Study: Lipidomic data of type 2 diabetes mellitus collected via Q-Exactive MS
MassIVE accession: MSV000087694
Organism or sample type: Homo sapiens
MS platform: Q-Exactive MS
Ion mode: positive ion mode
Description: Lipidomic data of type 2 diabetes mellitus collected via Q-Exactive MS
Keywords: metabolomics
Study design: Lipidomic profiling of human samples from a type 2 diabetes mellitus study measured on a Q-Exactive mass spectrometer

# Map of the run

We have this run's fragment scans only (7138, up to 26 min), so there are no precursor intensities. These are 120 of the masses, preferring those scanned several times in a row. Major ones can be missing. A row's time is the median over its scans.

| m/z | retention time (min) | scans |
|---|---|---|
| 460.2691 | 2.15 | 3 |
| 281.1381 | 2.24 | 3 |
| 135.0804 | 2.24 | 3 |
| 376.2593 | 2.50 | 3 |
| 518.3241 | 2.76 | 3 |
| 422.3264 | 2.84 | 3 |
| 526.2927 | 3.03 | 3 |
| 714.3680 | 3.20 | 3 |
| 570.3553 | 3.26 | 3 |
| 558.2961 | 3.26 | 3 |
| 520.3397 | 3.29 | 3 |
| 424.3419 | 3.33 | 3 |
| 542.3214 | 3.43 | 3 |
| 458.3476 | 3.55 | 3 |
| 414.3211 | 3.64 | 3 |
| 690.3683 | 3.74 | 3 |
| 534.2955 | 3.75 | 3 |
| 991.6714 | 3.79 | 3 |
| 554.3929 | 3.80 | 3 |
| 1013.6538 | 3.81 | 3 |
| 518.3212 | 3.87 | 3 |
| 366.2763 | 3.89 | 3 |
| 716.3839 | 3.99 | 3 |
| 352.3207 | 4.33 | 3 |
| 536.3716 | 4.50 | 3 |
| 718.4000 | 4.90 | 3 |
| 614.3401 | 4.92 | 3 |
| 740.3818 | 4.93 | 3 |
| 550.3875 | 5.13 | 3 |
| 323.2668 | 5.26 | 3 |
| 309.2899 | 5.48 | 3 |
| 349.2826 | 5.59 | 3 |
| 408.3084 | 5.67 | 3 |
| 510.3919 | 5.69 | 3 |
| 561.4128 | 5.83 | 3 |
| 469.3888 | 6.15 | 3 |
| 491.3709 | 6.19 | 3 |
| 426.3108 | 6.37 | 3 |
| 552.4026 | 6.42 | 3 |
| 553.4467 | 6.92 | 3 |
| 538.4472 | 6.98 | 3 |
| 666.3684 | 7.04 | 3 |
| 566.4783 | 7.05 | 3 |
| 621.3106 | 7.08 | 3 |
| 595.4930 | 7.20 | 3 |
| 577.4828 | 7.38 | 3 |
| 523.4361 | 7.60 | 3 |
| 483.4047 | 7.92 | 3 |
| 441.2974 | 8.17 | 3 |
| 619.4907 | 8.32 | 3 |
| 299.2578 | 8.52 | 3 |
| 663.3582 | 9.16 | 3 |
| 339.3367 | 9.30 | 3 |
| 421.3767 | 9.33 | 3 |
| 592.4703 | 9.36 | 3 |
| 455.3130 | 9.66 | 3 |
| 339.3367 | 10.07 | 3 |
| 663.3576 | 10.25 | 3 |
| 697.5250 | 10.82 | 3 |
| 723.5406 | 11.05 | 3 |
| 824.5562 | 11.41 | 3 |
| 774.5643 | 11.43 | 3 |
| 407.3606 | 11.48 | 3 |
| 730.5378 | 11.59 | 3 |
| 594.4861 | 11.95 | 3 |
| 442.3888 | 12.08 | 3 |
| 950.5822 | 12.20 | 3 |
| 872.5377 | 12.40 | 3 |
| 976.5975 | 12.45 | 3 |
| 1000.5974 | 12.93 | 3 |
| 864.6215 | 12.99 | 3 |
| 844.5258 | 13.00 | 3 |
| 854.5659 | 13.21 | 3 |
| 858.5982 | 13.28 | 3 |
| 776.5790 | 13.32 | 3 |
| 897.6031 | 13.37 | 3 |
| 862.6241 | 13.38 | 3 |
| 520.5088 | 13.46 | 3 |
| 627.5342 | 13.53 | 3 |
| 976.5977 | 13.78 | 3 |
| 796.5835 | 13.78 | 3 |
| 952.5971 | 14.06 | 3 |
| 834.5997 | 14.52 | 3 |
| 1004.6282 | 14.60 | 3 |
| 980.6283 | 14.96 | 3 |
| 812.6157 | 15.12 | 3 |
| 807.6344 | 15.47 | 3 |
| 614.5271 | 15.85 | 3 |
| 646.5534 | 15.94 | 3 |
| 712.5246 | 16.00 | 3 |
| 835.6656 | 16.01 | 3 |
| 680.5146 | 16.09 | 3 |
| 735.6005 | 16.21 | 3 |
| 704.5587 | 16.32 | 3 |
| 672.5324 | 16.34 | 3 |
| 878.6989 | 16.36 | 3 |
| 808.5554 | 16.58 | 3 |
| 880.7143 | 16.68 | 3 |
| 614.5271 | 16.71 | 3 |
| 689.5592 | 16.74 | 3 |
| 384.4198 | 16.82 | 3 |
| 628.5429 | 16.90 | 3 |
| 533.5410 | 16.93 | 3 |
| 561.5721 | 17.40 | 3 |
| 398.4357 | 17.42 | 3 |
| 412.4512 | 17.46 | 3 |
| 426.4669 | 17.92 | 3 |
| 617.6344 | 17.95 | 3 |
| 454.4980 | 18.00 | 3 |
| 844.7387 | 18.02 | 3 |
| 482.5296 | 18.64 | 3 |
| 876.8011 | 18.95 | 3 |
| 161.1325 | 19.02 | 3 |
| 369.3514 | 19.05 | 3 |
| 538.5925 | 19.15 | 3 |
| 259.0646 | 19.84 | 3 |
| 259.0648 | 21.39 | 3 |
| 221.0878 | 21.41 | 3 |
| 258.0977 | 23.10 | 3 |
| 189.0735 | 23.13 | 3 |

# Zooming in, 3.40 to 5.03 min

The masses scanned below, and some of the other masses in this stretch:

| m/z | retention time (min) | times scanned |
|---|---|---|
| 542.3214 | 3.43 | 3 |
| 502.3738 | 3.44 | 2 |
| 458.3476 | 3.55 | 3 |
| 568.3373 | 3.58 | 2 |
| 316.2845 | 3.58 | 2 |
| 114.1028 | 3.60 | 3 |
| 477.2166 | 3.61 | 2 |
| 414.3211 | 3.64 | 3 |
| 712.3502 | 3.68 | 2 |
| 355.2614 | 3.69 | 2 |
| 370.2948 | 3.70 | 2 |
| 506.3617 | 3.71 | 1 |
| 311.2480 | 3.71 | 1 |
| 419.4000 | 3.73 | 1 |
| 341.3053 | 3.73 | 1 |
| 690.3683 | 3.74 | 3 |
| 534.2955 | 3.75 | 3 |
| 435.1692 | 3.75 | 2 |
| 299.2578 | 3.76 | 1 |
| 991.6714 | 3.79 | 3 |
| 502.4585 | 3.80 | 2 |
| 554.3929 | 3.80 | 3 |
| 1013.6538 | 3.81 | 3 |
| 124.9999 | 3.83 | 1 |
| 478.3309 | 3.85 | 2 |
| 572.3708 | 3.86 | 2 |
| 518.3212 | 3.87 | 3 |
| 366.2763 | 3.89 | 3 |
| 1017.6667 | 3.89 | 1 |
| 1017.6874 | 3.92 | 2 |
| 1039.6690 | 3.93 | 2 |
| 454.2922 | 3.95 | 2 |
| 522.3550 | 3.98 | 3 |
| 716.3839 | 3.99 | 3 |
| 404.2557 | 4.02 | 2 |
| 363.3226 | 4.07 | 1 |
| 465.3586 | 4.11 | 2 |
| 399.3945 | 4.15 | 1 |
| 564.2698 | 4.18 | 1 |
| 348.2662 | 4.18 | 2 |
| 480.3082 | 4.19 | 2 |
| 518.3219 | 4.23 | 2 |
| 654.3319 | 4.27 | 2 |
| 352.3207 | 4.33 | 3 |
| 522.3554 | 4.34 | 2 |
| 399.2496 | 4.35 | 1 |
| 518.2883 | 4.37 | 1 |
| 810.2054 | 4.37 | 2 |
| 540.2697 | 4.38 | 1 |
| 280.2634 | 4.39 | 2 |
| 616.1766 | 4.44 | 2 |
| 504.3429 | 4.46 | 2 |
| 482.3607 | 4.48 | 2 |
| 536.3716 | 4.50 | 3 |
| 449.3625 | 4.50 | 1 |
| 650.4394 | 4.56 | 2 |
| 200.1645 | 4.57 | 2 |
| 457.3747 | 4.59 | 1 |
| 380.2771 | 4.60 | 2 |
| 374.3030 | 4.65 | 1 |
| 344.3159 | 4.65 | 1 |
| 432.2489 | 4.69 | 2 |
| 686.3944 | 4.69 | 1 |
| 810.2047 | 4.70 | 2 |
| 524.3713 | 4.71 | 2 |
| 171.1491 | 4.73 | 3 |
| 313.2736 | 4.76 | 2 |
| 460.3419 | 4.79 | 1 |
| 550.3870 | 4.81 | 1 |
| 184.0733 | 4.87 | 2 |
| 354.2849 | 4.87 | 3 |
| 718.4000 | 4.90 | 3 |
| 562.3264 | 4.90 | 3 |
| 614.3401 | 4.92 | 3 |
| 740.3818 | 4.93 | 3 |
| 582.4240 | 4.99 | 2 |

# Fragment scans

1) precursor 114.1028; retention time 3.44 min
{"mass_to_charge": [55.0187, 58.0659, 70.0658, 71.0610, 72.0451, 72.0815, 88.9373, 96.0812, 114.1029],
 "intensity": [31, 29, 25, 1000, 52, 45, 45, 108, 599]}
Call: C5H12N3+; most likely C5H11N3 as [M+H]+. No structure assigned.
Peak formulas, by exact mass:
  71.0610 C3H7N2+ (loss of C2H5N)
  72.0815 C4H10N+ (loss of CH2N2)
  114.1029 C5H12N3+ precursor

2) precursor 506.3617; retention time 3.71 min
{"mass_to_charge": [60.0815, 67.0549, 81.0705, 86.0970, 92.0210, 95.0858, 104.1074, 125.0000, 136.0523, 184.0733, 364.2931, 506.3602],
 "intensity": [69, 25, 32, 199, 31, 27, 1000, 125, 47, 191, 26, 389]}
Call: Probably LPC O-18:2, C26H52NO6P, as [M+H]+.
Peak formulas, by exact mass:
  60.0815 C3H10N+
  86.0970 C5H12N+
  104.1074 C5H14NO+
  125.0000 C2H6O4P+
  184.0733 C5H15NO4P+
  506.3602 C26H53NO6P+ precursor

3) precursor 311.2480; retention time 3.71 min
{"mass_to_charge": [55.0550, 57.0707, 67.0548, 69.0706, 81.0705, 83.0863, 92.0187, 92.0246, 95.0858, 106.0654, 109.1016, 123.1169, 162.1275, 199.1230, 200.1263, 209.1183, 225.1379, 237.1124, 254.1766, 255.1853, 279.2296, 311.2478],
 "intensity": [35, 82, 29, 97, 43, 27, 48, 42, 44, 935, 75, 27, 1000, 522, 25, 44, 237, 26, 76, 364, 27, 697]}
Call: Tentatively N-butan-2-yl-4-[[4-(butan-2-ylamino)phenyl]methyl]aniline, CCC(C)Nc1ccc(Cc2ccc(NC(C)CC)cc2)cc1 (C21H30N2, [M+H]+). Likely class: Benzene and substituted derivatives.
Peak formulas, by exact mass:
  57.0707 C4H9+
  69.0706 C5H9+
  81.0705 C6H9+
  95.0858 C7H11+
  106.0654 C7H8N+
  109.1016 C8H13+
  162.1275 C11H16N+
  199.1230 C13H15N2+
  311.2478 C21H31N2+ precursor
Chance of each structure for C21H30N2 [M+H]+:
  N-butan-2-yl-4-[[4-(butan-2-ylamino)phenyl]methyl]aniline, CCC(C)Nc1ccc(Cc2ccc(NC(C)CC)cc2)cc1, p=0.67
  4-[(4-amino-3-butan-2-ylphenyl)methyl]-2-butan-2-ylaniline, CCC(C)c1cc(Cc2ccc(N)c(C(C)CC)c2)ccc1N, p=0.04
  something else, p=0.29

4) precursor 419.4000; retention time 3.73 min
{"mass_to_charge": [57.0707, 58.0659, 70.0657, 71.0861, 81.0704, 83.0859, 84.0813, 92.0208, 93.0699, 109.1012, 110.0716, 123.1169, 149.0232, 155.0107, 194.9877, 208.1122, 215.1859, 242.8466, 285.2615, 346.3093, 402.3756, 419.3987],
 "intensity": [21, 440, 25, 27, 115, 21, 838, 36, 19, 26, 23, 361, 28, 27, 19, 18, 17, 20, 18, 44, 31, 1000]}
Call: Ion formula probably C27H51N2O+.
Peak formulas, by exact mass:
  58.0659 C3H8N+
  81.0704 C6H9+
  84.0813 C5H10N+
  123.1169 C9H15+
  419.3987 C27H51N2O+ precursor
Chance of each structure for C27H50N2O [M+H]+:
  CCCCCC=CCC=CCCCCCCCC(=O)NC1CC(C)(C)NC(C)(C)C1 (in silico), p=0.16
  something else, p=0.84

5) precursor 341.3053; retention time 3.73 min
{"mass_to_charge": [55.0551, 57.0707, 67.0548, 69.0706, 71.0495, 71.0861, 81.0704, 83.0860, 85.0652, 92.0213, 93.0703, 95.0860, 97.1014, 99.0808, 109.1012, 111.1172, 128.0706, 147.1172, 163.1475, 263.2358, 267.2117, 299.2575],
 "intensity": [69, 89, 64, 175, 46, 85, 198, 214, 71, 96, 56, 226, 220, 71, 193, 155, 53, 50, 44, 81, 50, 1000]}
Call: C21H41O3+; most likely C21H40O3 as [M+H]+. No structure assigned.
Peak formulas, by exact mass:
  55.0551 C4H7+
  57.0707 C4H9+
  67.0548 C5H7+
  69.0706 C5H9+
  71.0495 C4H7O+
  71.0861 C5H11+
  81.0704 C6H9+
  83.0860 C6H11+
  85.0652 C5H9O+
  93.0703 C7H9+
  95.0860 C7H11+
  97.1014 C7H13+
  99.0808 C6H11O+
  109.1012 C8H13+
  111.1172 C8H15+
  147.1172 C11H15+

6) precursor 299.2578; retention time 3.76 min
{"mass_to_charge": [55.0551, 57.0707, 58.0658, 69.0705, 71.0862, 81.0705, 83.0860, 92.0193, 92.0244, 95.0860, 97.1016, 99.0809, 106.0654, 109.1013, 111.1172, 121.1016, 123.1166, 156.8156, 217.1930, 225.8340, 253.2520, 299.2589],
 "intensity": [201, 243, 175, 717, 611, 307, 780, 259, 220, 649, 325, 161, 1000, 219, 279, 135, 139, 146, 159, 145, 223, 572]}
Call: Composition C18H35O3+; not identified further.
Peak formulas, by exact mass:
  55.0551 C4H7+
  57.0707 C4H9+
  69.0705 C5H9+
  71.0862 C5H11+
  81.0705 C6H9+
  83.0860 C6H11+
  95.0860 C7H11+
  97.1016 C7H13+
  99.0809 C6H11O+
  109.1013 C8H13+
  111.1172 C8H15+
  121.1016 C9H13+
  123.1166 C9H15+
  299.2589 C18H35O3+ precursor
Chance of each structure:
  FA 18:1+1O, CCCCCCCCC1OC1CCCCCCCC(=O)O as [M+H]+, p=0.25
  9,10-Dihydroxystearic acid, CCCCCCCCC(O)C(O)CCCCCCCC(=O)O as [M+H-H2O]+, p=0.05
  something else, p=0.70

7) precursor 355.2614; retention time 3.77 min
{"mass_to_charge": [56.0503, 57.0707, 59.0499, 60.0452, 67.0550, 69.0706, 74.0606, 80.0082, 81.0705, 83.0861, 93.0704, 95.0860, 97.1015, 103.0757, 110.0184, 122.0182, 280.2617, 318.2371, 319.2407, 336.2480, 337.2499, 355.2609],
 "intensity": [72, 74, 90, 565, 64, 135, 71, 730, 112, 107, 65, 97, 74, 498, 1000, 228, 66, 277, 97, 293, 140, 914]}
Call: Fragments with one fitting formula: 103.0757 C5H11O2+, 97.1015 C7H13+, 95.0860 C7H11+, 93.0704 C7H9+, 83.0861 C6H11+, 81.0705 C6H9+, 74.0606 C3H8NO+, 69.0706 C5H9+, 67.0550 C5H7+. No formula scored well. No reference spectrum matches.

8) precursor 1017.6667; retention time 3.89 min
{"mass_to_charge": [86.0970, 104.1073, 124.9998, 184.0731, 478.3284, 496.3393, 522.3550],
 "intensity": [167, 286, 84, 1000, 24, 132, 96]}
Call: Fragments with one fitting formula: 104.1073 C5H14NO+, 86.0970 C5H12N+. No formula scored well. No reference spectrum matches.

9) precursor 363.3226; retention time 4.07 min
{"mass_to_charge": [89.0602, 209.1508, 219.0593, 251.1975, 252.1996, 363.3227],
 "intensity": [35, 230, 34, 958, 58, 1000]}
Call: Candidate ion formulas, none certain: C19H43N2O4+, score 0.09. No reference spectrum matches.

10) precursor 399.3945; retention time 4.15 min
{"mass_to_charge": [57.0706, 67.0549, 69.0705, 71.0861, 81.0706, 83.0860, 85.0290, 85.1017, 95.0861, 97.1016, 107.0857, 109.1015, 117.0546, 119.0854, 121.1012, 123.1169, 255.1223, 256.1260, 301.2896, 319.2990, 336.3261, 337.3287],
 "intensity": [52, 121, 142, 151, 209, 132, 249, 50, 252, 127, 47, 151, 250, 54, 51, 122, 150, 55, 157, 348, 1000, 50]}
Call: Fragments with one fitting formula: 123.1169 C9H15+, 121.1012 C9H13+, 119.0854 C9H11+, 117.0546 C5H9O3+, 109.1015 C8H13+, 97.1016 C7H13+, 95.0861 C7H11+, 85.0290 C4H5O2+, 83.0860 C6H11+, 81.0706 C6H9+, 71.0861 C5H11+, 69.0705 C5H9+, 67.0549 C5H7+. No formula scored well. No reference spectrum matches.

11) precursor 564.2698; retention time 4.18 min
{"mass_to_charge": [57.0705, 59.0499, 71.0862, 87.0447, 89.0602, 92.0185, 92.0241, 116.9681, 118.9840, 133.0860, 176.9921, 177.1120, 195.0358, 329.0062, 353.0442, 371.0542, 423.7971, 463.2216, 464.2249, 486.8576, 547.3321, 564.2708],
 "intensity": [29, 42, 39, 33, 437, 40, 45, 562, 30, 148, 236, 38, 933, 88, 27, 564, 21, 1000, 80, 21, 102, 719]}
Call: Fragments with one fitting formula: 133.0860 C6H13O3+, 89.0602 C4H9O2+. No formula scored well. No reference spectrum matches.

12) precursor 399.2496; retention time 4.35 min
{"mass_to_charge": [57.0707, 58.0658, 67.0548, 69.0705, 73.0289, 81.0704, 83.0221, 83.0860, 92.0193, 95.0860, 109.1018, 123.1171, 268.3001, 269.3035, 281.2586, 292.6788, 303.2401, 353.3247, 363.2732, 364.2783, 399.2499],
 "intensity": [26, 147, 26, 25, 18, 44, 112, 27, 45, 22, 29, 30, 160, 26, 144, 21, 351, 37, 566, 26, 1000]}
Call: Precursor loses HCl to 363.2732. Fragments with one fitting formula: 123.1171 C9H15+, 109.1018 C8H13+, 81.0704 C6H9+. No formula scored well. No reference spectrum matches.

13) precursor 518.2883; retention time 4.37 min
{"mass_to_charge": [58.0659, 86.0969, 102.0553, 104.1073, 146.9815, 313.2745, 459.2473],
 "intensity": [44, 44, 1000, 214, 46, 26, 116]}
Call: Fragments with one fitting formula: 104.1073 C5H14NO+, 102.0553 C4H8NO2+. No formula scored well. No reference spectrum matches.

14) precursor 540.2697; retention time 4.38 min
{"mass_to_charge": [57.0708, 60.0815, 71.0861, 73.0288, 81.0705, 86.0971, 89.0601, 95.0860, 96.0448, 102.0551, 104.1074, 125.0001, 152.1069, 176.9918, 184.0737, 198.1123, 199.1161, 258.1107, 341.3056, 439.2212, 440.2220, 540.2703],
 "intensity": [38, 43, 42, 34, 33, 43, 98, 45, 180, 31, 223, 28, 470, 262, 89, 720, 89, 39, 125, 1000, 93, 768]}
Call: Fragments with one fitting formula: 152.1069 C9H14NO+, 104.1074 C5H14NO+, 96.0448 C5H6NO+, 89.0601 C4H9O2+. No formula scored well. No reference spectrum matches.

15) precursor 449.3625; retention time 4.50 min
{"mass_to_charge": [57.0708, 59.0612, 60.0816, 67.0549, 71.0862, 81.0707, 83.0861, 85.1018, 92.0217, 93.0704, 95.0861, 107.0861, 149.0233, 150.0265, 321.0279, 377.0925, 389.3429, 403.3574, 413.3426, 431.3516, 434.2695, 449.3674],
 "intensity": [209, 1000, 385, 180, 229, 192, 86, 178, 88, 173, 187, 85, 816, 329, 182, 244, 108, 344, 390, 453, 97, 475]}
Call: Ion formula probably C28H49O4+.
Peak formulas, by exact mass:
  57.0708 C4H9+
  67.0549 C5H7+
  71.0862 C5H11+
  81.0707 C6H9+
  83.0861 C6H11+
  85.1018 C6H13+
  93.0704 C7H9+
  95.0861 C7H11+
  107.0861 C8H11+
  149.0233 C8H5O3+
  389.3429 C26H45O2+ (loss of C2H4O2)
  403.3574 C27H47O2+ (loss of CH2O2)
  413.3426 C28H45O2+ (loss of 2 H2O)
  449.3674 C28H49O4+ precursor

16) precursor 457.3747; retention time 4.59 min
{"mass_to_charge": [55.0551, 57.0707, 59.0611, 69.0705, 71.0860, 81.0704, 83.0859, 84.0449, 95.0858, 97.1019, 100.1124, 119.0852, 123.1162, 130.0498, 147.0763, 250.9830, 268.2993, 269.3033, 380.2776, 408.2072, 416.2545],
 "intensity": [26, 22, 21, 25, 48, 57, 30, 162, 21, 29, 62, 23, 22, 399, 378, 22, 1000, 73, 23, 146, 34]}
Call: Fragments with one fitting formula: 130.0498 C5H8NO3+, 100.1124 C6H14N+, 84.0449 C4H6NO+, 81.0704 C6H9+. No formula scored well. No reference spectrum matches.

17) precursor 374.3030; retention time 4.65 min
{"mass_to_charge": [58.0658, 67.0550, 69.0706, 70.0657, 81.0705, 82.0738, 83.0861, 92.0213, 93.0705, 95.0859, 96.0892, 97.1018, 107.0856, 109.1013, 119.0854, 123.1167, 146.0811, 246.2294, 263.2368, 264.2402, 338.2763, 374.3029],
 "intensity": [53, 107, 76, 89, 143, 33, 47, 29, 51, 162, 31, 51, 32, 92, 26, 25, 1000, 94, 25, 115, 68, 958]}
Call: Ion formula probably C22H41NNaO2+. This ion alone may not settle the call.

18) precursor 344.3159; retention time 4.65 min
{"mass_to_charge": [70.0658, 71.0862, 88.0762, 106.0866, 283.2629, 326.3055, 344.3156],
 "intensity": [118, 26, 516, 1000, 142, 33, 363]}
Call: Likely N,N-bis(2-hydroxyethyl)hexadecanamide, CCCCCCCCCCCCCCCC(=O)N(CCO)CCO or a close isomer (C20H41NO3, [M+H]+). Likely class: Fatty Acyls.
Peak formulas, by exact mass:
  70.0658 C4H8N+
  88.0762 C4H10NO+
  106.0866 C4H12NO2+
  344.3156 C20H42NO3+ precursor

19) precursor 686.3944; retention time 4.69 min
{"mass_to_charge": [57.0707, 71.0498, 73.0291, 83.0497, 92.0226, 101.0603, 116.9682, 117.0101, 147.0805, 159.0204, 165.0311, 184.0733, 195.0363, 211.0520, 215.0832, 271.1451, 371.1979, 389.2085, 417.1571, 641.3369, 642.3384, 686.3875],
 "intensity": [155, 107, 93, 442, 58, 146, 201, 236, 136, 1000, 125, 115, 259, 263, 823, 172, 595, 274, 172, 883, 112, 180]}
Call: Fragments with one fitting formula: 147.0805 C10H11O+, 101.0603 C5H9O2+, 83.0497 C5H7O+, 73.0291 C3H5O2+, 71.0498 C4H7O+. No formula scored well. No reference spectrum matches.

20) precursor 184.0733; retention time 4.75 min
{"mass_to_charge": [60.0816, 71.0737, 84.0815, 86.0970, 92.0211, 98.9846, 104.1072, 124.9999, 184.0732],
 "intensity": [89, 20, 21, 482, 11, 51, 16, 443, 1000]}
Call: Composition C5H15NO4P+; not identified further. May be an in-source fragment.
Peak formulas, by exact mass:
  60.0816 C3H10N+
  84.0815 C5H10N+
  86.0970 C5H12N+ (loss of H3PO4)
  98.9846 H4O4P+ (loss of C5H11N)
  124.9999 C2H6O4P+ (loss of C3H9N)
  184.0732 C5H15NO4P+ precursor

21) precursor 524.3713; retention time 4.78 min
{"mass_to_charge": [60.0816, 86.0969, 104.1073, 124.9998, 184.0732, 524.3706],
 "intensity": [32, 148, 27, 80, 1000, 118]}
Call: [M+H]+ of LPC 18:0, C26H54NO7P (rule-based lipid annotation).
Peak formulas, by exact mass:
  86.0969 C5H12N+
  124.9998 C2H6O4P+
  184.0732 C5H15NO4P+
  524.3706 C26H55NO7P+ precursor

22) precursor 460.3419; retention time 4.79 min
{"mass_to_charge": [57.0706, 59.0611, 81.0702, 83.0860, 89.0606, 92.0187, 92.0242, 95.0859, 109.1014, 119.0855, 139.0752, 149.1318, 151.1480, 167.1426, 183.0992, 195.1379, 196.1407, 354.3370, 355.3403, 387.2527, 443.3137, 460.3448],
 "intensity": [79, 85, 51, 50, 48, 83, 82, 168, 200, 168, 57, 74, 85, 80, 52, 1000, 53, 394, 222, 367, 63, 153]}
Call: C28H46NO4+; most likely C28H42O4 as [M+NH4]+. No structure assigned.
Peak formulas, by exact mass:
  57.0706 C4H9+
  81.0702 C6H9+
  83.0860 C6H11+
  95.0859 C7H11+
  109.1014 C8H13+
  119.0855 C9H11+
  139.0752 C8H11O2+
  151.1480 C11H19+
  167.1426 C11H19O+
  195.1379 C12H19O2+
  460.3448 C28H46NO4+ precursor

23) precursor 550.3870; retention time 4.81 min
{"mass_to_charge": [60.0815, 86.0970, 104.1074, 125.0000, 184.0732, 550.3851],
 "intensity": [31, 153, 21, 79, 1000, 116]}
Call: Level 3: LPC 20:1 | C28H56NO7P | [M+H]+.
Peak formulas, by exact mass:
  86.0970 C5H12N+
  125.0000 C2H6O4P+
  184.0732 C5H15NO4P+
  550.3851 C28H57NO7P+ precursor

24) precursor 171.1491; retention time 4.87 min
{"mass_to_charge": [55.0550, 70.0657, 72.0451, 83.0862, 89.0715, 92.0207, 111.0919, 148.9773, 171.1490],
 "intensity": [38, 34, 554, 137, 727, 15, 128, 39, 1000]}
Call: C9H19N2O+; most likely C9H18N2O as [M+H]+. No structure assigned.
Peak formulas, by exact mass:
  55.0550 C4H7+
  70.0657 C4H8N+
  72.0451 C3H6NO+ (loss of C6H13N)
  83.0862 C6H11+ (loss of C3H8N2O)
  89.0715 C3H9N2O+ (loss of C6H10)
  111.0919 C6H11N2+ (loss of C3H8O)
  171.1490 C9H19N2O+ precursor
Chance of each structure for C9H18N2O [M+H]+:
  3-Cyclohexyl-1,1-dimethylurea, CN(C)C(=O)NC1CCCCC1, p=0.28
  something else, p=0.72

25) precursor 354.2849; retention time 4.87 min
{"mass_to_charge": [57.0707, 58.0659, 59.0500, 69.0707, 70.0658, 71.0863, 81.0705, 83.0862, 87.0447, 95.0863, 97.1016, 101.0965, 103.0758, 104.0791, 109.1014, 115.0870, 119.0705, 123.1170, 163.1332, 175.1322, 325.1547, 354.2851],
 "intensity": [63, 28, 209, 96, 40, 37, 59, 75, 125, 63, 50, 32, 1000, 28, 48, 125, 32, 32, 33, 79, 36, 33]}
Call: C17H40NO6+; most likely C17H36O6 as [M+NH4]+. No structure assigned. Likely class: Organooxygen compounds.
Peak formulas, by exact mass:
  57.0707 C4H9+
  59.0500 C3H7O+
  69.0707 C5H9+
  81.0705 C6H9+
  83.0862 C6H11+
  87.0447 C4H7O2+
  95.0863 C7H11+
  97.1016 C7H13+
  103.0758 C5H11O2+
  109.1014 C8H13+
  354.2851 C17H40NO6+ precursor
Chance of each structure for C17H36O6 [M+NH4]+:
  CCCCOCCOCCOCOCCOCCOCCCC, p=0.40
  something else, p=0.60

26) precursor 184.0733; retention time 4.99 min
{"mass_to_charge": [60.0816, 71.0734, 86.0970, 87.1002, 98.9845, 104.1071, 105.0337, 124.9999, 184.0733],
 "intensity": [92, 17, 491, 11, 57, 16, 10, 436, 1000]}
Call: Composition C5H15NO4P+; not identified further. May be an in-source fragment.
Peak formulas, by exact mass:
  60.0816 C3H10N+
  86.0970 C5H12N+ (loss of H3PO4)
  98.9845 H4O4P+ (loss of C5H11N)
  124.9999 C2H6O4P+ (loss of C3H9N)
  184.0733 C5H15NO4P+ precursor

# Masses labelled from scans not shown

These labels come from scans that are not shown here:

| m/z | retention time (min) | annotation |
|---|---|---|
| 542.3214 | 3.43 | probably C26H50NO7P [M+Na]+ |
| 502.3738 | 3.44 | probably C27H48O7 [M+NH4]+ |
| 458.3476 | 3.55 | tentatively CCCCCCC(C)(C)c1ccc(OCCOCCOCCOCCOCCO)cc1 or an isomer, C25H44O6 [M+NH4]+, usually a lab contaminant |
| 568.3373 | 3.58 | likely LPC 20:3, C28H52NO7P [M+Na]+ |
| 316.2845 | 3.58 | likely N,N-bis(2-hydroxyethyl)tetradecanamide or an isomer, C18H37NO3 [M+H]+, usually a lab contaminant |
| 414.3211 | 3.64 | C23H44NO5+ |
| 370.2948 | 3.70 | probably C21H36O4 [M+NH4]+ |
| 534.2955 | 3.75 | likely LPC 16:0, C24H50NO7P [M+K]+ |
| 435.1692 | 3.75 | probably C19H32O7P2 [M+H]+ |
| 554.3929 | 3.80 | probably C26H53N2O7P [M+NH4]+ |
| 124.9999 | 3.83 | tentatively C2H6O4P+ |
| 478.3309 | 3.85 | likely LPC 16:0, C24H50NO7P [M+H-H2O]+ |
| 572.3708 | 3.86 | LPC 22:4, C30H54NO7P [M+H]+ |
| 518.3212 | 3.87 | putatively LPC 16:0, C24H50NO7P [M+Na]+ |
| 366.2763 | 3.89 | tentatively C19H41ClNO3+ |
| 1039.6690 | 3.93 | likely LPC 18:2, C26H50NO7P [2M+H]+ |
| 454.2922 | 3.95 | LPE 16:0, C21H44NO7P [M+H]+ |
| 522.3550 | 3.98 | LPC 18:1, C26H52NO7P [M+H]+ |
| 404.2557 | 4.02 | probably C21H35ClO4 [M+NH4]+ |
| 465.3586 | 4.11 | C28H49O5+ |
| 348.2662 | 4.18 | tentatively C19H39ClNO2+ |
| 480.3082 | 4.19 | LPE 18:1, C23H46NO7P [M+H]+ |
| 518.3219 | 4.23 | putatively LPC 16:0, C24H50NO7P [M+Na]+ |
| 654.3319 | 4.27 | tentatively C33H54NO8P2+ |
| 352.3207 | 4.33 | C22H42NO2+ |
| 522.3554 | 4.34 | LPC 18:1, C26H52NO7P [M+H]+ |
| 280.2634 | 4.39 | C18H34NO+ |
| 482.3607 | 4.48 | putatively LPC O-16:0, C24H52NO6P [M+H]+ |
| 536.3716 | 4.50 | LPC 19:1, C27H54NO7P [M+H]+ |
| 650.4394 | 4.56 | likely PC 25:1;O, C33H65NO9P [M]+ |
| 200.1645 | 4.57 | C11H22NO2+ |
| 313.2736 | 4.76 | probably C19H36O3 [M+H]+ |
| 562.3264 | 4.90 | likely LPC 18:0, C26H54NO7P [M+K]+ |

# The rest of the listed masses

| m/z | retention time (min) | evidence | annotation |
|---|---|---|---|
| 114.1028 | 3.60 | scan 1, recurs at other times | probably C5H11N3 [M+H]+ (perhaps background, or a peak's tail) |
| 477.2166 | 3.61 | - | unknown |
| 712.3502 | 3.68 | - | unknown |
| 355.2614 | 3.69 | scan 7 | unknown |
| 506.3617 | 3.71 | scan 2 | likely LPC O-18:2, C26H52NO6P [M+H]+ |
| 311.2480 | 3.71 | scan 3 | tentatively N-butan-2-yl-4-[[4-(butan-2-ylamino)phenyl]methyl]aniline, C21H30N2 [M+H]+, usually a lab contaminant |
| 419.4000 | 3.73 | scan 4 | tentatively C27H51N2O+ |
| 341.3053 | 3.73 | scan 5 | probably C21H40O3 [M+H]+ |
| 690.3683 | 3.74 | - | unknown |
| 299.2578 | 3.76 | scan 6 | C18H35O3+ |
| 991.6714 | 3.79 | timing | probably [2M+H]+ of the molecule that gives 518.3212 (putatively LPC 16:0) |
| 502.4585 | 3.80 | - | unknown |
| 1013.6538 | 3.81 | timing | probably [2M+Na]+ of the molecule that gives 518.3212 (putatively LPC 16:0) |
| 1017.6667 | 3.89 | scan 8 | unknown |
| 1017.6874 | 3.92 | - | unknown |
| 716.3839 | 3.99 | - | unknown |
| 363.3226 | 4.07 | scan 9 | unknown |
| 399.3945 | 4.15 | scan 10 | unknown |
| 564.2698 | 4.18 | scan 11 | unknown |
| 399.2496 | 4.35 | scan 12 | unknown |
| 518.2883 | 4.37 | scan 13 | unknown |
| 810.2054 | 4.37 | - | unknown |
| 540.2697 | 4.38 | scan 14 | unknown |
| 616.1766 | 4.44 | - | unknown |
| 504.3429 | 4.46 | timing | probably [M+Na]+ of the molecule that gives 482.3607 (putatively LPC O-16:0) |
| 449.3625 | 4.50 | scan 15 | tentatively C28H49O4+ |
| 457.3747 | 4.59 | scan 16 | unknown |
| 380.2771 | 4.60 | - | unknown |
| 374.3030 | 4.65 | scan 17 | tentatively C22H41NNaO2+ |
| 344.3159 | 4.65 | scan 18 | likely N,N-bis(2-hydroxyethyl)hexadecanamide or an isomer, C20H41NO3 [M+H]+, usually a lab contaminant |
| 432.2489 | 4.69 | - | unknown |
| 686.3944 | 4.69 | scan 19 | unknown |
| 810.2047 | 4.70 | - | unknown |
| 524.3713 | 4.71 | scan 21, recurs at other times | LPC 18:0, C26H54NO7P [M+H]+ (perhaps background, or a peak's tail) |
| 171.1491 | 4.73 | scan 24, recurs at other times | probably C9H18N2O [M+H]+ (perhaps background, or a peak's tail) |
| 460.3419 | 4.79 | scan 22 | probably C28H42O4 [M+NH4]+ |
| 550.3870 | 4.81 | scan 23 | LPC 20:1, C28H56NO7P [M+H]+ |
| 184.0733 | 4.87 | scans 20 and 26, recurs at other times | C5H15NO4P+ (perhaps background, or a peak's tail) |
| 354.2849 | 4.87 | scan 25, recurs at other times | probably C17H36O6 [M+NH4]+ (perhaps background, or a peak's tail) |
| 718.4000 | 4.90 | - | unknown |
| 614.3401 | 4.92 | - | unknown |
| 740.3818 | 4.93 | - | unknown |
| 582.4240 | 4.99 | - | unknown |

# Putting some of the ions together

- At 3.87 min, 3 masses probably come from one molecule, putatively LPC 16:0 (C24H50NO7P): 518.3212 [M+Na]+, 991.6714 [2M+H]+ and 1013.6538 [2M+Na]+.
- At 4.48 min, 2 masses probably come from one molecule, putatively LPC O-16:0 (C24H52NO6P): 482.3607 [M+H]+ and 504.3429 [M+Na]+.